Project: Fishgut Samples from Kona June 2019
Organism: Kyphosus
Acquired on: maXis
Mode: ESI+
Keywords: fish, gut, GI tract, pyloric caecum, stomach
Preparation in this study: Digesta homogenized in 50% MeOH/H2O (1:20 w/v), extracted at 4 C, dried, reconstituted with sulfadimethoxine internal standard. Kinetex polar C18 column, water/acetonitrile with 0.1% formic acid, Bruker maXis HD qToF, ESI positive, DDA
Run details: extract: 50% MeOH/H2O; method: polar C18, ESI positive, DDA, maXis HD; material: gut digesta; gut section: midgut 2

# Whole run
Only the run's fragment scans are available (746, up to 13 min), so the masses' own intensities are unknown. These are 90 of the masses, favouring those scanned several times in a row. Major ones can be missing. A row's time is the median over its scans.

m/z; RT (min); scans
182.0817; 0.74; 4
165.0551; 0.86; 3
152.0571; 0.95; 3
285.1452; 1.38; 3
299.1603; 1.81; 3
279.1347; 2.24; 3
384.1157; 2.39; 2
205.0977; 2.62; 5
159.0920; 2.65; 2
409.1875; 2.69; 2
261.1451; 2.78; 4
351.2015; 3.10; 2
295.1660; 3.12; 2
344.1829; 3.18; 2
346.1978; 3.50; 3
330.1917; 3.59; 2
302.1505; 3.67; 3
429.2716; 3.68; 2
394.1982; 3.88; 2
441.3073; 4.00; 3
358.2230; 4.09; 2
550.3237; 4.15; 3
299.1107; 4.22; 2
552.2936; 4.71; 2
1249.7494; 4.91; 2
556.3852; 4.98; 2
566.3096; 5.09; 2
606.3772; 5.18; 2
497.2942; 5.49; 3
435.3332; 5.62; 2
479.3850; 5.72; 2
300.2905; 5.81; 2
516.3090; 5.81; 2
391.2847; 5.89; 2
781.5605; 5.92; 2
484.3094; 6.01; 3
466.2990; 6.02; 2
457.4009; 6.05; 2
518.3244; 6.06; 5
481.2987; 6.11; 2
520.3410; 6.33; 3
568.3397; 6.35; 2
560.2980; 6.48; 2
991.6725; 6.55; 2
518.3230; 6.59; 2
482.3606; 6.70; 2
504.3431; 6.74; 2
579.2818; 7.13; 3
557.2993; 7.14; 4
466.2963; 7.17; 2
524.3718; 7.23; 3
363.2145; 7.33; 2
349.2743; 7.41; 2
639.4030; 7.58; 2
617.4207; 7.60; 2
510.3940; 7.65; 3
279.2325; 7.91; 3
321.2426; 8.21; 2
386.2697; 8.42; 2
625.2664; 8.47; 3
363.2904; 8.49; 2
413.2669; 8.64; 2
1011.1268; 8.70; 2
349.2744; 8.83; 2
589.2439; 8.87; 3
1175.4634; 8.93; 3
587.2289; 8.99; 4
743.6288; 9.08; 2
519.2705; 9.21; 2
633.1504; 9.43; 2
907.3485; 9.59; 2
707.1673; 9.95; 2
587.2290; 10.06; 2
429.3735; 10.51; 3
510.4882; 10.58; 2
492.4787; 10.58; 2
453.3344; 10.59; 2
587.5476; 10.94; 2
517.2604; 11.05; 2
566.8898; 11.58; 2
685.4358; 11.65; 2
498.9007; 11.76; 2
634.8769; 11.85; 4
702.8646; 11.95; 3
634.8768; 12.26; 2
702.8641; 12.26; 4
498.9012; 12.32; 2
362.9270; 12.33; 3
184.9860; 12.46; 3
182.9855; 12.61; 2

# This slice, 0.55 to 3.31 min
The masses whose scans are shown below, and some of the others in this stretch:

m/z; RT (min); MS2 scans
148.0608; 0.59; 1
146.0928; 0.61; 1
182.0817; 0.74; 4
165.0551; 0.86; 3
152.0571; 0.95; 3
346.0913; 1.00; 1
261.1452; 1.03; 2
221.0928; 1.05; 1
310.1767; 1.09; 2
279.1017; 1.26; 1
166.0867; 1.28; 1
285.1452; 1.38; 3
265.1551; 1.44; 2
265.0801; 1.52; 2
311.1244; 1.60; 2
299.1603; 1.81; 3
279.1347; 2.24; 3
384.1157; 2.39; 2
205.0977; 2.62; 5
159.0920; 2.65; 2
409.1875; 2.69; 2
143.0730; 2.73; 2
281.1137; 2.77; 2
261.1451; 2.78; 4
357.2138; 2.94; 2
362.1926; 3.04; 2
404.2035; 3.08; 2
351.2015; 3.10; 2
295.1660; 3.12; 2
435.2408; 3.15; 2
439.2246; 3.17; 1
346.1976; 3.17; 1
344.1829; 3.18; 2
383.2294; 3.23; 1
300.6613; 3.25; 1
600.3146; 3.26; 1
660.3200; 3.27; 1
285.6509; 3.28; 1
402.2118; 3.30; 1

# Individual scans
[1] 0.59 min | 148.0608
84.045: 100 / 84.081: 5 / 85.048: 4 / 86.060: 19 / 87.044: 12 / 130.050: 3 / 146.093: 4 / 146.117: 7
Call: Likely glutamic acid, NC(CCC(=O)O)C(=O)O (C5H9NO4, [M+H]+). Likely class: Carboxylic acids and derivatives.
Chance of each structure for C5H9NO4 [M+H]+:
glutamic acid, NC(CCC(=O)O)C(=O)O: 87%
other: 13%
Assigned peaks:
m/z 84.045 C4H6NO+ (CH2O2 + H2O lost)
m/z 86.060 C4H8NO+ (CH2O3 lost)
m/z 87.044 C4H7O2+ (CH3NO2 lost)

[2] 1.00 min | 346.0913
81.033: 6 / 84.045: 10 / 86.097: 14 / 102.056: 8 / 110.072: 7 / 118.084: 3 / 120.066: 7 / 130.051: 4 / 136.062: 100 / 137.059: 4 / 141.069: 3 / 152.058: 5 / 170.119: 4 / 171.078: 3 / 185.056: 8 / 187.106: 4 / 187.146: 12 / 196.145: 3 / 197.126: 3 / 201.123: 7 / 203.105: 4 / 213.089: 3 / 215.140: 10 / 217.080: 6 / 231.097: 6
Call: Fragments with one fitting formula: 120.066 C4H10NO3+, 102.056 C4H8NO2+, 86.097 C5H12N+, 84.045 C4H6NO+.

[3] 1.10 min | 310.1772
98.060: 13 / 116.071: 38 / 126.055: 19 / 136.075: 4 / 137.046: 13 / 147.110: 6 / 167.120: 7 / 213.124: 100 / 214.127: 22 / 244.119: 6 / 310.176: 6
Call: Tentatively Pro-Pro-Pro, O=C(O)C1CCCN1C(=O)C1CCCN1C(=O)C1CCCN1 or a related isomer (C15H23N3O4, [M+H]+). A better scan would help confirm this.
Assigned peaks:
m/z 98.060 C5H8NO+
m/z 116.071 C5H10NO2+ (C10H14N2O2 lost)
m/z 126.055 C6H8NO2+ (C9H16N2O2 lost)
m/z 136.075 C8H10NO+ (C7H14N2O3 lost)
m/z 137.046 C7H7NO2+•
m/z 213.124 C10H17N2O3+ (C5H7NO lost)
m/z 310.176 C15H24N3O4+ (precursor)

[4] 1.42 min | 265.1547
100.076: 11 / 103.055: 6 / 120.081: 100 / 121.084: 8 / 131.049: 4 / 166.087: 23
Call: Tentatively 2-(5-aminopentanoylamino)-3-phenylpropanoic acid, NCCCCC(=O)NC(Cc1ccccc1)C(=O)O or a related isomer (C14H20N2O3, [M+H]+). Likely class: Carboxylic acids and derivatives.
Chance of each structure for C14H20N2O3 [M+H]+:
2-(5-aminopentanoylamino)-3-phenylpropanoic acid, NCCCCC(=O)NC(Cc1ccccc1)C(=O)O: 20%
2-(4-aminopentanoylamino)-3-phenylpropanoic acid, CC(N)CCC(=O)NC(Cc1ccccc1)C(=O)O: 11%
2-[(4-amino-2-methylbutanoyl)amino]-3-phenylpropanoic acid, CC(CCN)C(=O)NC(Cc1ccccc1)C(=O)O: 4%
other: 65%
Assigned peaks:
m/z 100.076 C5H10NO+ (C9H11NO2 lost)
m/z 103.055 C8H7+ (C6H14N2O3 lost)
m/z 120.081 C8H10N+ (C6H11NO3 lost)
m/z 166.087 C9H12NO2+ (C5H9NO lost)

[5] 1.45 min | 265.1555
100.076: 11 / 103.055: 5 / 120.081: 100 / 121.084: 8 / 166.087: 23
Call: Tentatively 2-(5-aminopentanoylamino)-3-phenylpropanoic acid, NCCCCC(=O)NC(Cc1ccccc1)C(=O)O or a related isomer (C14H20N2O3, [M+H]+).
Chance of each structure for C14H20N2O3 [M+H]+:
2-(5-aminopentanoylamino)-3-phenylpropanoic acid, NCCCCC(=O)NC(Cc1ccccc1)C(=O)O: 20%
2-(4-aminopentanoylamino)-3-phenylpropanoic acid, CC(N)CCC(=O)NC(Cc1ccccc1)C(=O)O: 11%
2-[(4-amino-2-methylbutanoyl)amino]-3-phenylpropanoic acid, CC(CCN)C(=O)NC(Cc1ccccc1)C(=O)O: 4%
other: 65%
Assigned peaks:
m/z 100.076 C5H10NO+ (C9H11NO2 lost)
m/z 103.055 C8H7+ (C6H14N2O3 lost)
m/z 120.081 C8H10N+ (C6H11NO3 lost)
m/z 166.087 C9H12NO2+ (C5H9NO lost)

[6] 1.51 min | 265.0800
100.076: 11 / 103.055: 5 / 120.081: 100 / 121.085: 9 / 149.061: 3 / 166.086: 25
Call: Candidate ion formulas, none certain: C10H12F3N2O3+ 0.57. The first would be C10H11F3N2O3 as [M+H]+. If C10H12F3N2O3+: assigned ions: 166.086 C9H12NO2+, 120.081 C8H10N+, 100.076 C5H10NO+.

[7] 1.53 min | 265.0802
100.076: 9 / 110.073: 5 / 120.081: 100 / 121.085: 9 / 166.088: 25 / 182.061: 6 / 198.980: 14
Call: Fragments with one fitting formula: 100.076 C5H10NO+.

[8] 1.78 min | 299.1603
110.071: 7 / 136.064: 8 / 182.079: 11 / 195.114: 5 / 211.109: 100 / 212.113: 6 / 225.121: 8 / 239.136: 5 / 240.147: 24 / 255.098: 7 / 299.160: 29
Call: Ion formula probably C14H23N2O5+.
Assigned peaks:
m/z 195.114 C10H15N2O2+ (C4H8O3 lost)
m/z 211.109 C10H15N2O3+ (C4H8O2 lost)
m/z 240.147 C12H20N2O3+•
m/z 255.098 C11H15N2O5+ (C3H8 lost)
m/z 299.160 C14H23N2O5+ (precursor)

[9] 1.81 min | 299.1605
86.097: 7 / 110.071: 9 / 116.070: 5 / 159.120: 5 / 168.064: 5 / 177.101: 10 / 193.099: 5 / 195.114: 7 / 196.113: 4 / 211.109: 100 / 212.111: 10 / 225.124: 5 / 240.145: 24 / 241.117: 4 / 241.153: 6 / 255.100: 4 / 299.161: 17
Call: Ion formula probably C14H23N2O5+. This ion alone may not settle the call.
Assigned peaks:
m/z 86.097 C5H12N+
m/z 116.070 C5H10NO2+ (C9H13NO3 lost)
m/z 195.114 C10H15N2O2+ (C4H8O3 lost)
m/z 211.109 C10H15N2O3+ (C4H8O2 lost)
m/z 225.124 C11H17N2O3+ (C3H6O2 lost)
m/z 299.161 C14H23N2O5+ (precursor)

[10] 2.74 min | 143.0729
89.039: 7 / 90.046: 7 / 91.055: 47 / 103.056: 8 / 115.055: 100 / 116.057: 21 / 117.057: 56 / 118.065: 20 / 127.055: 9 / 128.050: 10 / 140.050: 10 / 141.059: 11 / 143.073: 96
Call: Fragments with one fitting formula: 128.050 C9H6N+, 127.055 C10H7+, 115.055 C9H7+, 91.055 C7H7+, 89.039 C7H5+. Often a marker: 91.055 (benzyl or tropylium); isomers are possible.

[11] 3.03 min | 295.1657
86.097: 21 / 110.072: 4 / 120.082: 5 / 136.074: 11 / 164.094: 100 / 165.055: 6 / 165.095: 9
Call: Likely H-Leu-Tyr-OH, CC(C)CC(N)C(=O)NC(Cc1ccc(O)cc1)C(=O)O or a close isomer (C15H22N2O4, [M+H]+). Likely class: Carboxylic acids and derivatives.
Chance of each structure for C15H22N2O4 [M+H]+:
H-Leu-Tyr-OH, CC(C)CC(N)C(=O)NC(Cc1ccc(O)cc1)C(=O)O: 15%
Ile-Tyr, CCC(C)C(N)C(=O)NC(Cc1ccc(O)cc1)C(=O)O: 8%
2-(6-aminohexanoylamino)-3-(4-hydroxyphenyl)propanoic acid, NCCCCCC(=O)NC(Cc1ccc(O)cc1)C(=O)O: 4%
other: 73%
Assigned peaks:
m/z 86.097 C5H12N+
m/z 120.082 C8H10N+ (C7H13NO4 lost)
m/z 164.094 C9H12N2O+•
m/z 165.055 C9H9O3+ (C6H14N2O lost)

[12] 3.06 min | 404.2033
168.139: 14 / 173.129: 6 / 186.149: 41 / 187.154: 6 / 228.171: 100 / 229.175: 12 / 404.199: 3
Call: Candidate ion formulas, none certain: C17H30N3O8+ 0.27. Losses from the precursor: C6H8O6 to 228.171. Fragments with one fitting formula: 173.129 C8H17N2O2+, 168.139 C10H18NO+.

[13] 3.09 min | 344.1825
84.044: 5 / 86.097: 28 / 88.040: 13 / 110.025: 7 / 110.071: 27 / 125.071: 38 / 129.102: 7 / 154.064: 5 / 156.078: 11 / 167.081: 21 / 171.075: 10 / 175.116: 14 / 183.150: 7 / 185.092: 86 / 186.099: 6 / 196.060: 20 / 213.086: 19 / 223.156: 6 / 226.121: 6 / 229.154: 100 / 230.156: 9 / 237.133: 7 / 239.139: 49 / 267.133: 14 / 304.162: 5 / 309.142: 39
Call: Tentatively Asp-Pro-Ile, CCC(C)C(NC(=O)C1CCCN1C(=O)C(N)CC(=O)O)C(=O)O or a related isomer (C15H25N3O6, [M+H]+).
Chance of each structure for C15H25N3O6 [M+H]+:
Asp-Pro-Ile, CCC(C)C(NC(=O)C1CCCN1C(=O)C(N)CC(=O)O)C(=O)O: 17%
Asp-Pro-Leu, CC(C)CC(NC(=O)C1CCCN1C(=O)C(N)CC(=O)O)C(=O)O: 12%
other: 71%
Assigned peaks:
m/z 84.044 C4H6NO+
m/z 86.097 C5H12N+
m/z 88.040 C3H6NO2+
m/z 110.071 C5H8N3+
m/z 125.071 C6H9N2O+
m/z 129.102 C6H13N2O+
m/z 183.150 C10H19N2O+ (C5H7NO5 lost)
m/z 185.092 C8H13N2O3+ (C7H13NO3 lost)
m/z 229.154 C11H21N2O3+ (C4H5NO3 lost)
m/z 239.139 C12H19N2O3+ (C3H7NO3 lost)
m/z 267.133 C13H19N2O4+ (C2H7NO2 lost)

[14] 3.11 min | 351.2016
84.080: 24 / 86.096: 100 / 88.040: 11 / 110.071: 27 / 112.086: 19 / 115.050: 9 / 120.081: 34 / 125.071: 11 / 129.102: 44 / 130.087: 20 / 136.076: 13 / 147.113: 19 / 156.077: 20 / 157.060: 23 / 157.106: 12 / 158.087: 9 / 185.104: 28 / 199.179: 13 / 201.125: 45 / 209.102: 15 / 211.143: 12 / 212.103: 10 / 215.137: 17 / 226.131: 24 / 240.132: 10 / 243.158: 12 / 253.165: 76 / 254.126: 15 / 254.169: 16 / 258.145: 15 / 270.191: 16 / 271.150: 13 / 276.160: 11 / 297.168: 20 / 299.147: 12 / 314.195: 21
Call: Fragments with one fitting formula: 156.077 C6H10N3O2+, 147.113 C6H15N2O2+, 136.076 C8H10NO+, 130.087 C6H12NO2+, 125.071 C6H9N2O+, 120.081 C8H10N+, 115.050 C4H7N2O2+, 112.086 C5H10N3+, 110.071 C5H8N3+, 88.040 C3H6NO2+, 86.096 C5H12N+, 84.080 C5H10N+. Often a marker: 120.081 (phenylalanine immonium), 110.071 (histidine immonium), 86.096 (leucine or isoleucine immonium); isomers are possible.

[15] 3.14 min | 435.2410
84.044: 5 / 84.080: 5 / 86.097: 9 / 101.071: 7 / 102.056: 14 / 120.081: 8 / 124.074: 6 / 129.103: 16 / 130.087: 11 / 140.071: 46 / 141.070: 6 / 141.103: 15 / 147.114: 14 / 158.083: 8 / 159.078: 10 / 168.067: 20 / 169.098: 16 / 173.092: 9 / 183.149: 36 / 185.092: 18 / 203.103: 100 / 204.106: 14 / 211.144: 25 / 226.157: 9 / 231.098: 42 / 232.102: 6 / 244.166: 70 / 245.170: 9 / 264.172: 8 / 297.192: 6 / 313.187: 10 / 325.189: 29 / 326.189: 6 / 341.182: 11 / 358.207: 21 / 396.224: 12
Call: Likely magnesium adduct ion: MgC15H38N3O8Na+.

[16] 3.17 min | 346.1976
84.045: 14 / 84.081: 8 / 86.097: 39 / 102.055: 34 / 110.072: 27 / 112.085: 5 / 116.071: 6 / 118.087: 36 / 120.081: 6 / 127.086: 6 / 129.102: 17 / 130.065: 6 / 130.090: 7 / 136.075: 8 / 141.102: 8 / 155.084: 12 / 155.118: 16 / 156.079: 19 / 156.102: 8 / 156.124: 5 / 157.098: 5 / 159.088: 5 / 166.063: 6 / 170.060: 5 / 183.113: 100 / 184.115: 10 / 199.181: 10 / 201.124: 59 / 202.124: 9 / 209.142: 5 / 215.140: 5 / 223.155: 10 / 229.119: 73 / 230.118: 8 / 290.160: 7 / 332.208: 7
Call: Tentatively Glu-Val-Val, CC(C)C(NC(=O)C(NC(=O)C(N)CCC(=O)O)C(C)C)C(=O)O or a related isomer (C15H27N3O6, [M+H]+).
Chance of each structure for C15H27N3O6 [M+H]+:
Glu-Val-Val, CC(C)C(NC(=O)C(NC(=O)C(N)CCC(=O)O)C(C)C)C(=O)O: 37%
other: 63%
Assigned peaks:
m/z 84.045 C4H6NO+
m/z 84.081 C5H10N+
m/z 86.097 C5H12N+
m/z 102.055 C4H8NO2+
m/z 110.072 C5H8N3+
m/z 116.071 C5H10NO2+
m/z 118.087 C5H12NO2+
m/z 120.081 C8H10N+
m/z 129.102 C6H13N2O+
m/z 130.065 C9H8N+
m/z 136.075 C8H10NO+
m/z 141.102 C7H13N2O+
m/z 155.118 C8H15N2O+ (C7H13NO5 lost)
m/z 156.102 C8H14NO2+ (C7H14N2O4 lost)
m/z 157.098 C7H13N2O2+ (C8H15NO4 lost)
m/z 170.060 C11H8NO+
m/z 183.113 C9H15N2O2+ (C6H13NO4 lost)
m/z 199.181 C11H23N2O+ (C4H5NO5 lost)
m/z 201.124 C9H17N2O3+ (C6H11NO3 lost)
m/z 215.140 C10H19N2O3+ (C5H9NO3 lost)
m/z 223.155 C10H23O5+ (C5H5N3O lost)
m/z 229.119 C10H17N2O4+ (C5H11NO2 lost)
m/z 230.118 C14H16NO2+
m/z 290.160 C13H24NO6+ (C2H4N2 lost)

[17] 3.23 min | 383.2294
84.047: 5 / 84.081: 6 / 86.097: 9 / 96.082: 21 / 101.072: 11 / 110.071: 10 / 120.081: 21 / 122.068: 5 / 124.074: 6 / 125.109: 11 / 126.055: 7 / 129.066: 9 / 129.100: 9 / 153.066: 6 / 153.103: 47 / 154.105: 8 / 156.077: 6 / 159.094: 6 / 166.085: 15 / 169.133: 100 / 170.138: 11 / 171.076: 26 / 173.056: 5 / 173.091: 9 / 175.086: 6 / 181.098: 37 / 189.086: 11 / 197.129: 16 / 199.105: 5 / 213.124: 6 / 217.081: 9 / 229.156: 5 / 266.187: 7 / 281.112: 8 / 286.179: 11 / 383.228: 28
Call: Ion formula probably C18H31N4O5+.
Assigned peaks:
m/z 84.081 C5H10N+
m/z 86.097 C5H12N+
m/z 96.082 C6H10N+
m/z 101.072 C4H9N2O+
m/z 110.071 C5H8N3+
m/z 120.081 C8H10N+
m/z 126.055 C6H8NO2+
m/z 129.066 C5H9N2O2+
m/z 153.066 C7H9N2O2+
m/z 153.103 C8H13N2O+
m/z 156.077 C6H10N3O2+
m/z 169.133 C9H17N2O+
m/z 171.076 C7H11N2O3+
m/z 173.056 C6H9N2O4+
m/z 175.086 C10H11N2O+
m/z 181.098 C9H13N2O2+
m/z 189.086 C7H13N2O4+ (C11H18N2O lost)
m/z 197.129 C10H17N2O2+ (C8H14N2O3 lost)
m/z 213.124 C10H17N2O3+ (C8H14N2O2 lost)
m/z 266.187 C14H24N3O2+ (C4H7NO3 lost)
m/z 383.228 C18H31N4O5+ (precursor)

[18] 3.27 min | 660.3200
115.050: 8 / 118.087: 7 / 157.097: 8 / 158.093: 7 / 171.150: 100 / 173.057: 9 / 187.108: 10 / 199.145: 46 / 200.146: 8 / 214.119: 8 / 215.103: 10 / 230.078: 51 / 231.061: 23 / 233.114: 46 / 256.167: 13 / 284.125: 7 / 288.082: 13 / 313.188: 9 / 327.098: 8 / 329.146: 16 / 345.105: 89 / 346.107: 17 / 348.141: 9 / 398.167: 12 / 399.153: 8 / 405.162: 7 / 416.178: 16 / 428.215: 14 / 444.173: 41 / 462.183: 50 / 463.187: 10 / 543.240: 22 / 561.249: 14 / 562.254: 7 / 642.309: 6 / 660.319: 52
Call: Fragments with one fitting formula: 171.150 C9H19N2O+, 115.050 C4H7N2O2+.

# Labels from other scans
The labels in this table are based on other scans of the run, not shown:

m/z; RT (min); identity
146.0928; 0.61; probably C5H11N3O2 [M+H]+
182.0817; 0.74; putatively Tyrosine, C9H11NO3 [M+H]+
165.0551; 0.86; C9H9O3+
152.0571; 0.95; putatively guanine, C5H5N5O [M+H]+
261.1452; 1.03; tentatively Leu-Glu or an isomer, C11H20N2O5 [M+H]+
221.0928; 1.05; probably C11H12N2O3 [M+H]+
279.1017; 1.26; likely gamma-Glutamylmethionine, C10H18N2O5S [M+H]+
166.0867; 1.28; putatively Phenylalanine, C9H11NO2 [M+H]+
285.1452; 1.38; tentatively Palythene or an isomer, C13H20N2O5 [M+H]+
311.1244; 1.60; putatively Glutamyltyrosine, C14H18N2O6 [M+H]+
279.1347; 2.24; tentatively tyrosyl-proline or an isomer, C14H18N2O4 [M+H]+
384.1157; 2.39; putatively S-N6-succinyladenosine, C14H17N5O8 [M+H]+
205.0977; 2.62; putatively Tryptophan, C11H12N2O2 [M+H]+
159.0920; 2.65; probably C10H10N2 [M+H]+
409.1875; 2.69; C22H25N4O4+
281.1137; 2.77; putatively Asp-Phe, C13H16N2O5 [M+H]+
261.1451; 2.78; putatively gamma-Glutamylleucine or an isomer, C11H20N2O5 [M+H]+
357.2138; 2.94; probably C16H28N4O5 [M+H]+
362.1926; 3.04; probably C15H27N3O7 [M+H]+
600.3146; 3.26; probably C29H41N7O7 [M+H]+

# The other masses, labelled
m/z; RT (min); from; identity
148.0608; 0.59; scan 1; likely glutamic acid, C5H9NO4 [M+H]+
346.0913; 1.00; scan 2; no label
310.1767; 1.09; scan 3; tentatively Pro-Pro-Pro or an isomer, C15H23N3O4 [M+H]+
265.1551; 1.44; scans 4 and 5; tentatively 2-(5-aminopentanoylamino)-3-phenylpropanoic acid or an isomer, C14H20N2O3 [M+H]+
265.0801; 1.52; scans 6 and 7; no label
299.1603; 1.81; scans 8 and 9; tentatively C14H23N2O5+
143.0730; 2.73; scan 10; no label
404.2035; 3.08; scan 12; no label
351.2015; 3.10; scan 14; no label
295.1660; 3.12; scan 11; likely H-Leu-Tyr-OH or an isomer, C15H22N2O4 [M+H]+
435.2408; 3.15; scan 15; probably a magnesium adduct ion
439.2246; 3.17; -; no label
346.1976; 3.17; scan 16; tentatively Glu-Val-Val or an isomer, C15H27N3O6 [M+H]+
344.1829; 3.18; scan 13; tentatively Asp-Pro-Ile or an isomer, C15H25N3O6 [M+H]+
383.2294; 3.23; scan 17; tentatively C18H31N4O5+
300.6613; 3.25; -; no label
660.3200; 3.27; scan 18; no label
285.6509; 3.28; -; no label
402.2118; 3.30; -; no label